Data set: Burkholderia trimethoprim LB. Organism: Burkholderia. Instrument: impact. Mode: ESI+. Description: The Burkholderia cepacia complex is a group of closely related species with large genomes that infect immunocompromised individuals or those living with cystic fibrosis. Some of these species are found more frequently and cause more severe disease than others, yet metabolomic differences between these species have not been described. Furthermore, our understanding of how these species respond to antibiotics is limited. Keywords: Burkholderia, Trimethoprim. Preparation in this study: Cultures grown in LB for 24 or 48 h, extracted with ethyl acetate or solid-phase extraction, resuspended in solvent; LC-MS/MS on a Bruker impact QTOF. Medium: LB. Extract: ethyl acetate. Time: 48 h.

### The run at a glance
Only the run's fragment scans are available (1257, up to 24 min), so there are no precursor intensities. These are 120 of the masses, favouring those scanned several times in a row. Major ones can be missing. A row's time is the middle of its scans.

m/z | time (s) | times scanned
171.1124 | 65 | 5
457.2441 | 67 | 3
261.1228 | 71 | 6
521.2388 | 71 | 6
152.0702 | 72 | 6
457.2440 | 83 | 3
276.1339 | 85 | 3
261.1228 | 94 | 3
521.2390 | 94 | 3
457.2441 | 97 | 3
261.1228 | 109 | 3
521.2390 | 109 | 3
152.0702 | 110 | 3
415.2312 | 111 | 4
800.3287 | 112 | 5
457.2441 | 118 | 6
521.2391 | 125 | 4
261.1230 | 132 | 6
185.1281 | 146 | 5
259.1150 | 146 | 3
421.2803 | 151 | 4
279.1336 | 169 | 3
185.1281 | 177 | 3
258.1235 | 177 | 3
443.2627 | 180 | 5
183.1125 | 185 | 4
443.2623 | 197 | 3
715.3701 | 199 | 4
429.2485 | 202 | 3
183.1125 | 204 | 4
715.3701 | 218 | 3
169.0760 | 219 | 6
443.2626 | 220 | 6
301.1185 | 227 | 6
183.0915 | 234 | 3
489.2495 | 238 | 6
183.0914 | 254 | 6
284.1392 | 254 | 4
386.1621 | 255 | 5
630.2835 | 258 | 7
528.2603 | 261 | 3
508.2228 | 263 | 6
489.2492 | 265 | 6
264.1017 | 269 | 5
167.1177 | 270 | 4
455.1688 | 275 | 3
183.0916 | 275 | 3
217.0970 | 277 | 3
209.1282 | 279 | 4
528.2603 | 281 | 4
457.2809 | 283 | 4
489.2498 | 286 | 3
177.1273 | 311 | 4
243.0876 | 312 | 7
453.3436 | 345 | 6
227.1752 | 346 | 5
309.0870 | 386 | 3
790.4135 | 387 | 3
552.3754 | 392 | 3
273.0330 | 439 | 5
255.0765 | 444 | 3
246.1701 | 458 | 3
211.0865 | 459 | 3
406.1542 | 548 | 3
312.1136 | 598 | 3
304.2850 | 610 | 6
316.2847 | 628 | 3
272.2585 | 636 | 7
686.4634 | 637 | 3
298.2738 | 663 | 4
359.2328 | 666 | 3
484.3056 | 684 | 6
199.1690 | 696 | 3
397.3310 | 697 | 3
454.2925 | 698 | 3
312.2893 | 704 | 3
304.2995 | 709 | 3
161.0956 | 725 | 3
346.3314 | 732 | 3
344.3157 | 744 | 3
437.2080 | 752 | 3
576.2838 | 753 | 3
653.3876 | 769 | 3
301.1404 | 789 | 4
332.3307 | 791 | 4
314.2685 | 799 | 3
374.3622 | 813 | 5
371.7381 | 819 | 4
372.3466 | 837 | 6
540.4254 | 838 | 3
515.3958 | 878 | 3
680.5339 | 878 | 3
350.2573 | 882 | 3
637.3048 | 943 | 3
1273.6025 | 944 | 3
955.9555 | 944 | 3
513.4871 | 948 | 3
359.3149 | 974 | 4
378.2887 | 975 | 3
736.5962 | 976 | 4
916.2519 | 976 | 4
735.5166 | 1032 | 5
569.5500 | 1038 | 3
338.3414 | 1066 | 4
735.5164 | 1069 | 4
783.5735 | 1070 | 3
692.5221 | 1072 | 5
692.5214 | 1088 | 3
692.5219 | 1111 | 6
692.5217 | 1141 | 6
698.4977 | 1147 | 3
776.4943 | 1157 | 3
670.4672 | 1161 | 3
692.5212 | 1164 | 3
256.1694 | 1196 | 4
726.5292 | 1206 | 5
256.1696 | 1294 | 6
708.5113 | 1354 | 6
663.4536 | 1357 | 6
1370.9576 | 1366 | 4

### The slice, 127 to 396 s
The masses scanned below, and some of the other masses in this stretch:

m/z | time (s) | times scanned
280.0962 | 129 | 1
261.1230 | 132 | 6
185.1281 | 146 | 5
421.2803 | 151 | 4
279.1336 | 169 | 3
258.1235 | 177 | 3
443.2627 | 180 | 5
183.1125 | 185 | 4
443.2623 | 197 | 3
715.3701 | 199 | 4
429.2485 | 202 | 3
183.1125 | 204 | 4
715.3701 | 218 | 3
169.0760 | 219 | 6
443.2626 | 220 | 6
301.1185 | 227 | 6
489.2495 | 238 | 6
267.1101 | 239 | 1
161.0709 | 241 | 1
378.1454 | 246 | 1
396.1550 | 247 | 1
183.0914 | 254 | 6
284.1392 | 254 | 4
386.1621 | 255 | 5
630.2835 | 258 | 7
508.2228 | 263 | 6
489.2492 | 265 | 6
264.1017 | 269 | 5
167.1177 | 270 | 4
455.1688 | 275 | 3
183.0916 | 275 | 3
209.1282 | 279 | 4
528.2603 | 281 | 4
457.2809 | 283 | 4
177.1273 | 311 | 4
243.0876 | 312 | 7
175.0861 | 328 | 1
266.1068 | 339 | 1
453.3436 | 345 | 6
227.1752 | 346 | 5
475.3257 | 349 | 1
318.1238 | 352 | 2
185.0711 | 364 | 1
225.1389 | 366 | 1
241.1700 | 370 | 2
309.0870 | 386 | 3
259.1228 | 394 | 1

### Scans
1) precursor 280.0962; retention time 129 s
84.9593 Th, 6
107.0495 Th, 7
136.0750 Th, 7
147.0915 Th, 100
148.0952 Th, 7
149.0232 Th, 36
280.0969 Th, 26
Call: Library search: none. No confident formula. Fragments with one fitting formula: 147.0915 C9H11N2+, 107.0495 C7H7O+.

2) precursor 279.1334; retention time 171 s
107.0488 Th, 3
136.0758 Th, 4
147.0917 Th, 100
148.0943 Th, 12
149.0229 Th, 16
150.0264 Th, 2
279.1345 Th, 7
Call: [M+H]+ of C14H18N2O4, probably alpha-ribazole, Cc1cc2ncn(C3OC(CO)C(O)C3O)c2cc1C. Class: Nucleoside and nucleotide analogues.
Assigned peaks:
147.0917 C9H11N2+ (piece *n1cnc2cc(C)c(C)cc21)
149.0229 C8H5O3+
279.1345 C14H19N2O4+ (precursor)
Ranked candidates for C14H18N2O4 [M+H]+:
80% alpha-ribazole, Cc1cc2ncn(C3OC(CO)C(O)C3O)c2cc1C
20% none of these

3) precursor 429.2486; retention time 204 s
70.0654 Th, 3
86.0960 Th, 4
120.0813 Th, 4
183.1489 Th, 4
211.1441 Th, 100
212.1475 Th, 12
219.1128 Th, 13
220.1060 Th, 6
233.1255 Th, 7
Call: Ion formula probably C23H33N4O4+. This spectrum alone may not be enough to confirm it.
Assigned peaks:
120.0813 C8H10N+
183.1489 C10H19N2O+
211.1441 C11H19N2O2+
219.1128 C12H15N2O2+

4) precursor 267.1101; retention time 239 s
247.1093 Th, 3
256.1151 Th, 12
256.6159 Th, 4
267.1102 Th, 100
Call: Ion formula probably C14H16N2NaO2+. This ion alone may not settle the call.

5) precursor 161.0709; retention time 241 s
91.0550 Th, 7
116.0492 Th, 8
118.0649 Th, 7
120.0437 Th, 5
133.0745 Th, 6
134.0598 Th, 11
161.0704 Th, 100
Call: Composition C9H9N2O+; not identified further. A better scan would help confirm this.
Assigned peaks:
91.0550 C7H7+ (C2H2N2O lost)
116.0492 C8H6N+ (CH3NO lost)
118.0649 C8H8N+ (HNCO lost)
120.0437 C7H6NO+ (C2H3N lost)
134.0598 C8H8NO+ (HCN lost)
161.0704 C9H9N2O+ (precursor)

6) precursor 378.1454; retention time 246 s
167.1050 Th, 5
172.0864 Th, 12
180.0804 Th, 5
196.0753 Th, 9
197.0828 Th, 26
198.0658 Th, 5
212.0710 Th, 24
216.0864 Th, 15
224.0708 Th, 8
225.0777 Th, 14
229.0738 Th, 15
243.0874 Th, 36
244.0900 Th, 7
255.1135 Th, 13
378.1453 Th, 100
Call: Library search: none. Candidate ion formulas, none certain: C16H25N3NaO4S+, score 0.16. Fragments with one fitting formula: 172.0864 C10H10N3+.

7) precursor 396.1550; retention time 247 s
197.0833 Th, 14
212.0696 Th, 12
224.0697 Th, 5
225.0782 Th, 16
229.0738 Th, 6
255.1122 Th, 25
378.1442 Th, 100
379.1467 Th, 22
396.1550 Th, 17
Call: Ion formula probably C21H22N3O5+.
Assigned peaks:
197.0833 C13H11NO+•
212.0696 C13H10NO2+
224.0697 C14H10NO2+
225.0782 C14H11NO2+•
255.1122 C15H15N2O2+
378.1442 C21H20N3O4+ (H2O lost)
396.1550 C21H22N3O5+ (precursor)
Ranked candidates for C21H21N3O5 [M+H]+:
11% COc1ccc(C=Nc2c(C)n(C)n(-c3ccccc3)c2=O)c(C(=O)O)c1OC
89% none of these

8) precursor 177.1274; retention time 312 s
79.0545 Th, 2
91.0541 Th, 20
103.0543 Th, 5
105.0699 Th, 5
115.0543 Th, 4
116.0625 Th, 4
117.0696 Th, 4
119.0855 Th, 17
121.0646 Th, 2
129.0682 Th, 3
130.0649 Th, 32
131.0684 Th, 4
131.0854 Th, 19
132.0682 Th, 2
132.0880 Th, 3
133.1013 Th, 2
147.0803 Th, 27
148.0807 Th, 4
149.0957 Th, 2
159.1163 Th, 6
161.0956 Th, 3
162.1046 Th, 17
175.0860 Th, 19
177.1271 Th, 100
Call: Ion C12H17O+, likely [M+H]+ of C12H16O; structure open.
Assigned peaks:
79.0545 C6H7+ (C6H10O lost)
91.0541 C7H7+ (C5H10O lost)
103.0543 C8H7+ (C4H10O lost)
105.0699 C8H9+ (C4H8O lost)
115.0543 C9H7+
116.0625 C9H8+•
117.0696 C9H9+ (C3H8O lost)
119.0855 C9H11+ (C3H6O lost)
121.0646 C8H9O+ (C4H8 lost)
131.0854 C10H11+ (C2H6O lost)
133.1013 C10H13+ (C2H4O lost)
147.0803 C10H11O+ (C2H6 lost)
149.0957 C10H13O+ (C2H4 lost)
159.1163 C12H15+ (H2O lost)
161.0956 C11H13O+ (CH4 lost)
162.1046 C11H14O+•
177.1271 C12H17O+ (precursor)

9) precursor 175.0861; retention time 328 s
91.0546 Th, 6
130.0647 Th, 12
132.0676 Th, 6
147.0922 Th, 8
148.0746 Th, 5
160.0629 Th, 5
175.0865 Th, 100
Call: Ion C10H11N2O+, likely [M+H]+ of C10H10N2O; structure open.
Assigned peaks:
91.0546 C7H7+ (C3H4N2O lost)
130.0647 C9H8N+ (CH3NO lost)
132.0676 C8H8N2+•
147.0922 C9H11N2+ (CO lost)
148.0746 C9H10NO+ (HCN lost)
160.0629 C9H8N2O+•
175.0865 C10H11N2O+ (precursor)

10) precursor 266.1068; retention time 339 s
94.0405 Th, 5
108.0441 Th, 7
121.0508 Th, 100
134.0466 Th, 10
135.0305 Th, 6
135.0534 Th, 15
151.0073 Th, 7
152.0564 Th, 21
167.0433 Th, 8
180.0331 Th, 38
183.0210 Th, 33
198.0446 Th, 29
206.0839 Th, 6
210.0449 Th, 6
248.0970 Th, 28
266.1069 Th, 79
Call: Ion C11H16N5OS+, likely [M+H]+ of C11H15N5OS; structure open. Class: Imidazopyrimidines.
Assigned peaks:
94.0405 C4H4N3+
108.0441 C6H6NO+
121.0508 C5H5N4+
134.0466 C5H4N5+
135.0305 C5H3N4O+
135.0534 C5H5N5+•
151.0073 C5H3N4S+
152.0564 C5H6N5O+
180.0331 C6H6N5S+ (C5H10O lost)
183.0210 C5H5N5OS+•
198.0446 C6H8N5OS+ (C5H8 lost)
210.0449 C7H8N5OS+ (C4H8 lost)
248.0970 C11H14N5S+ (H2O lost)
266.1069 C11H16N5OS+ (precursor)
Ranked candidates for C11H15N5OS [M+H]+:
21% CC(C)=CCNc1nc(S(C)=O)nc2nc[nH]c12 (in silico)
79% none of these

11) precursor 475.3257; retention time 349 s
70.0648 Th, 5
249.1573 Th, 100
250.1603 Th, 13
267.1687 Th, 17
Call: Composition C24H44N4NaO4+; not identified further. This ion alone may not settle the call.
Assigned peaks:
70.0648 C4H8N+
249.1573 C12H22N2NaO2+
267.1687 C12H24N2NaO3+

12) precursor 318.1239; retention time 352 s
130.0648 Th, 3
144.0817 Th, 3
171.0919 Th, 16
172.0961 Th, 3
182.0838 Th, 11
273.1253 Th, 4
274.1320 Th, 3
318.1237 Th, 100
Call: Composition C19H16N3O2+; not identified further.
Assigned peaks:
130.0648 C9H8N+
171.0919 C11H11N2+
182.0838 C12H10N2+•
273.1253 C18H15N3+•
318.1237 C19H16N3O2+ (precursor)

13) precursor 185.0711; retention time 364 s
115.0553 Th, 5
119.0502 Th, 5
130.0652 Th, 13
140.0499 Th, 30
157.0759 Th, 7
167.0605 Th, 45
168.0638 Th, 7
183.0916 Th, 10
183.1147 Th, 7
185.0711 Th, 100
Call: Ion C11H9N2O+, likely [M+H]+ of C11H8N2O; structure open.
Assigned peaks:
130.0652 C9H8N+ (C2HNO lost)
140.0499 C10H6N+ (CH3NO lost)
157.0759 C10H9N2+ (CO lost)
167.0605 C11H7N2+ (H2O lost)
185.0711 C11H9N2O+ (precursor)

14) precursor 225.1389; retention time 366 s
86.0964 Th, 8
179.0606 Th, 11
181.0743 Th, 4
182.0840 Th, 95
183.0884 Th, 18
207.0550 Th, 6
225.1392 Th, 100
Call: Ion C15H17N2+, likely [M+H]+ of C15H16N2; structure open.
Assigned peaks:
86.0964 C5H12N+
182.0840 C12H10N2+•
225.1392 C15H17N2+ (precursor)

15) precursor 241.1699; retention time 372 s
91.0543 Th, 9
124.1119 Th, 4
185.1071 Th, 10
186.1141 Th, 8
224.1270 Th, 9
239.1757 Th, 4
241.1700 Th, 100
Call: Composition C16H21N2+; not identified further.
Assigned peaks:
91.0543 C7H7+
124.1119 C8H14N+
185.1071 C12H13N2+ (C4H8 lost)
186.1141 C12H14N2+•
241.1700 C16H21N2+ (precursor)

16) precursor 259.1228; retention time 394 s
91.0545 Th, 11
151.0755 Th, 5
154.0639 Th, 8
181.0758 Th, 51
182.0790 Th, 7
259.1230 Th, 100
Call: Ion C18H15N2+, likely [M+H]+ of C18H14N2; structure open.
Assigned peaks:
91.0545 C7H7+
181.0758 C12H9N2+ (C6H6 lost)
259.1230 C18H15N2+ (precursor)
Ranked candidates for C18H14N2 [M+H]+:
16% 1-benzyl-9H-pyrido[3,4-b]indole, c1ccc(Cc2nccc3c2[nH]c2ccccc23)cc1
7% Marinoquinoline C, c1ccc(Cc2nc3ccccc3c3cc[nH]c23)cc1
77% none of these

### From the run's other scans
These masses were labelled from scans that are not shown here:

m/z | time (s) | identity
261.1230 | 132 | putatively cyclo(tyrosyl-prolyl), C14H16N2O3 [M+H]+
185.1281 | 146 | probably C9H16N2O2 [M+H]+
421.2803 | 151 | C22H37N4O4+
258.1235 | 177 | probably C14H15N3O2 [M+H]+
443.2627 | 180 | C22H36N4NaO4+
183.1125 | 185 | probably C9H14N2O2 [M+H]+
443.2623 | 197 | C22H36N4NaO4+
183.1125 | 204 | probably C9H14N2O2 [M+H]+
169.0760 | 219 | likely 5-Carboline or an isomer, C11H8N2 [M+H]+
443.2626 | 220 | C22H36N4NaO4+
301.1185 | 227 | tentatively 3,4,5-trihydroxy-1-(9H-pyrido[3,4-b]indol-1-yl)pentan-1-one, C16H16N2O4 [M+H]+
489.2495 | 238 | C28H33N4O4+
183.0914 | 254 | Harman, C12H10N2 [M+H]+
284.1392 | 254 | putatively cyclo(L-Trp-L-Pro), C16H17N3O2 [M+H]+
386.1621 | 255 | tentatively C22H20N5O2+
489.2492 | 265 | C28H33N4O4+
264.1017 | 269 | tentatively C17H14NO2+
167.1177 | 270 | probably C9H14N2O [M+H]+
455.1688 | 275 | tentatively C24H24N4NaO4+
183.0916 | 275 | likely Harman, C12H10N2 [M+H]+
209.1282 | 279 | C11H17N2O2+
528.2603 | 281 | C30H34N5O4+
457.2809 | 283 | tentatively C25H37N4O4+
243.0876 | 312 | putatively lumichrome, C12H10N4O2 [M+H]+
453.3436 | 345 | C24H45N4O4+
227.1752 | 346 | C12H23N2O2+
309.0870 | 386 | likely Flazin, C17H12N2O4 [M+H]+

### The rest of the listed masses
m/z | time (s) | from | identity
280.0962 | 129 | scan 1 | unknown
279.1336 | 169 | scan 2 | likely alpha-ribazole, C14H18N2O4 [M+H]+
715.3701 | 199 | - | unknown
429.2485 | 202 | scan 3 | tentatively C23H33N4O4+
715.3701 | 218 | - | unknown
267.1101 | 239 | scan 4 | tentatively C14H16N2NaO2+
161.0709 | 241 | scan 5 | probably C9H9N2O+
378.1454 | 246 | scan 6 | unknown
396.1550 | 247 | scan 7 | tentatively C21H22N3O5+
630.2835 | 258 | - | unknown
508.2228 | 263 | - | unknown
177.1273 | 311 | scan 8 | probably C12H16O [M+H]+
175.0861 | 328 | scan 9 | probably C10H10N2O [M+H]+
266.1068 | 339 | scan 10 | probably C11H15N5OS [M+H]+
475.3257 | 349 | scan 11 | probably C24H44N4NaO4+
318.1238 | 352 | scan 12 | C19H16N3O2+
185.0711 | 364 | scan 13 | probably C11H8N2O [M+H]+
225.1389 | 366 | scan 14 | probably C15H16N2 [M+H]+
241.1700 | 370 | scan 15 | C16H21N2+
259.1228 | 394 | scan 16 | probably C18H14N2 [M+H]+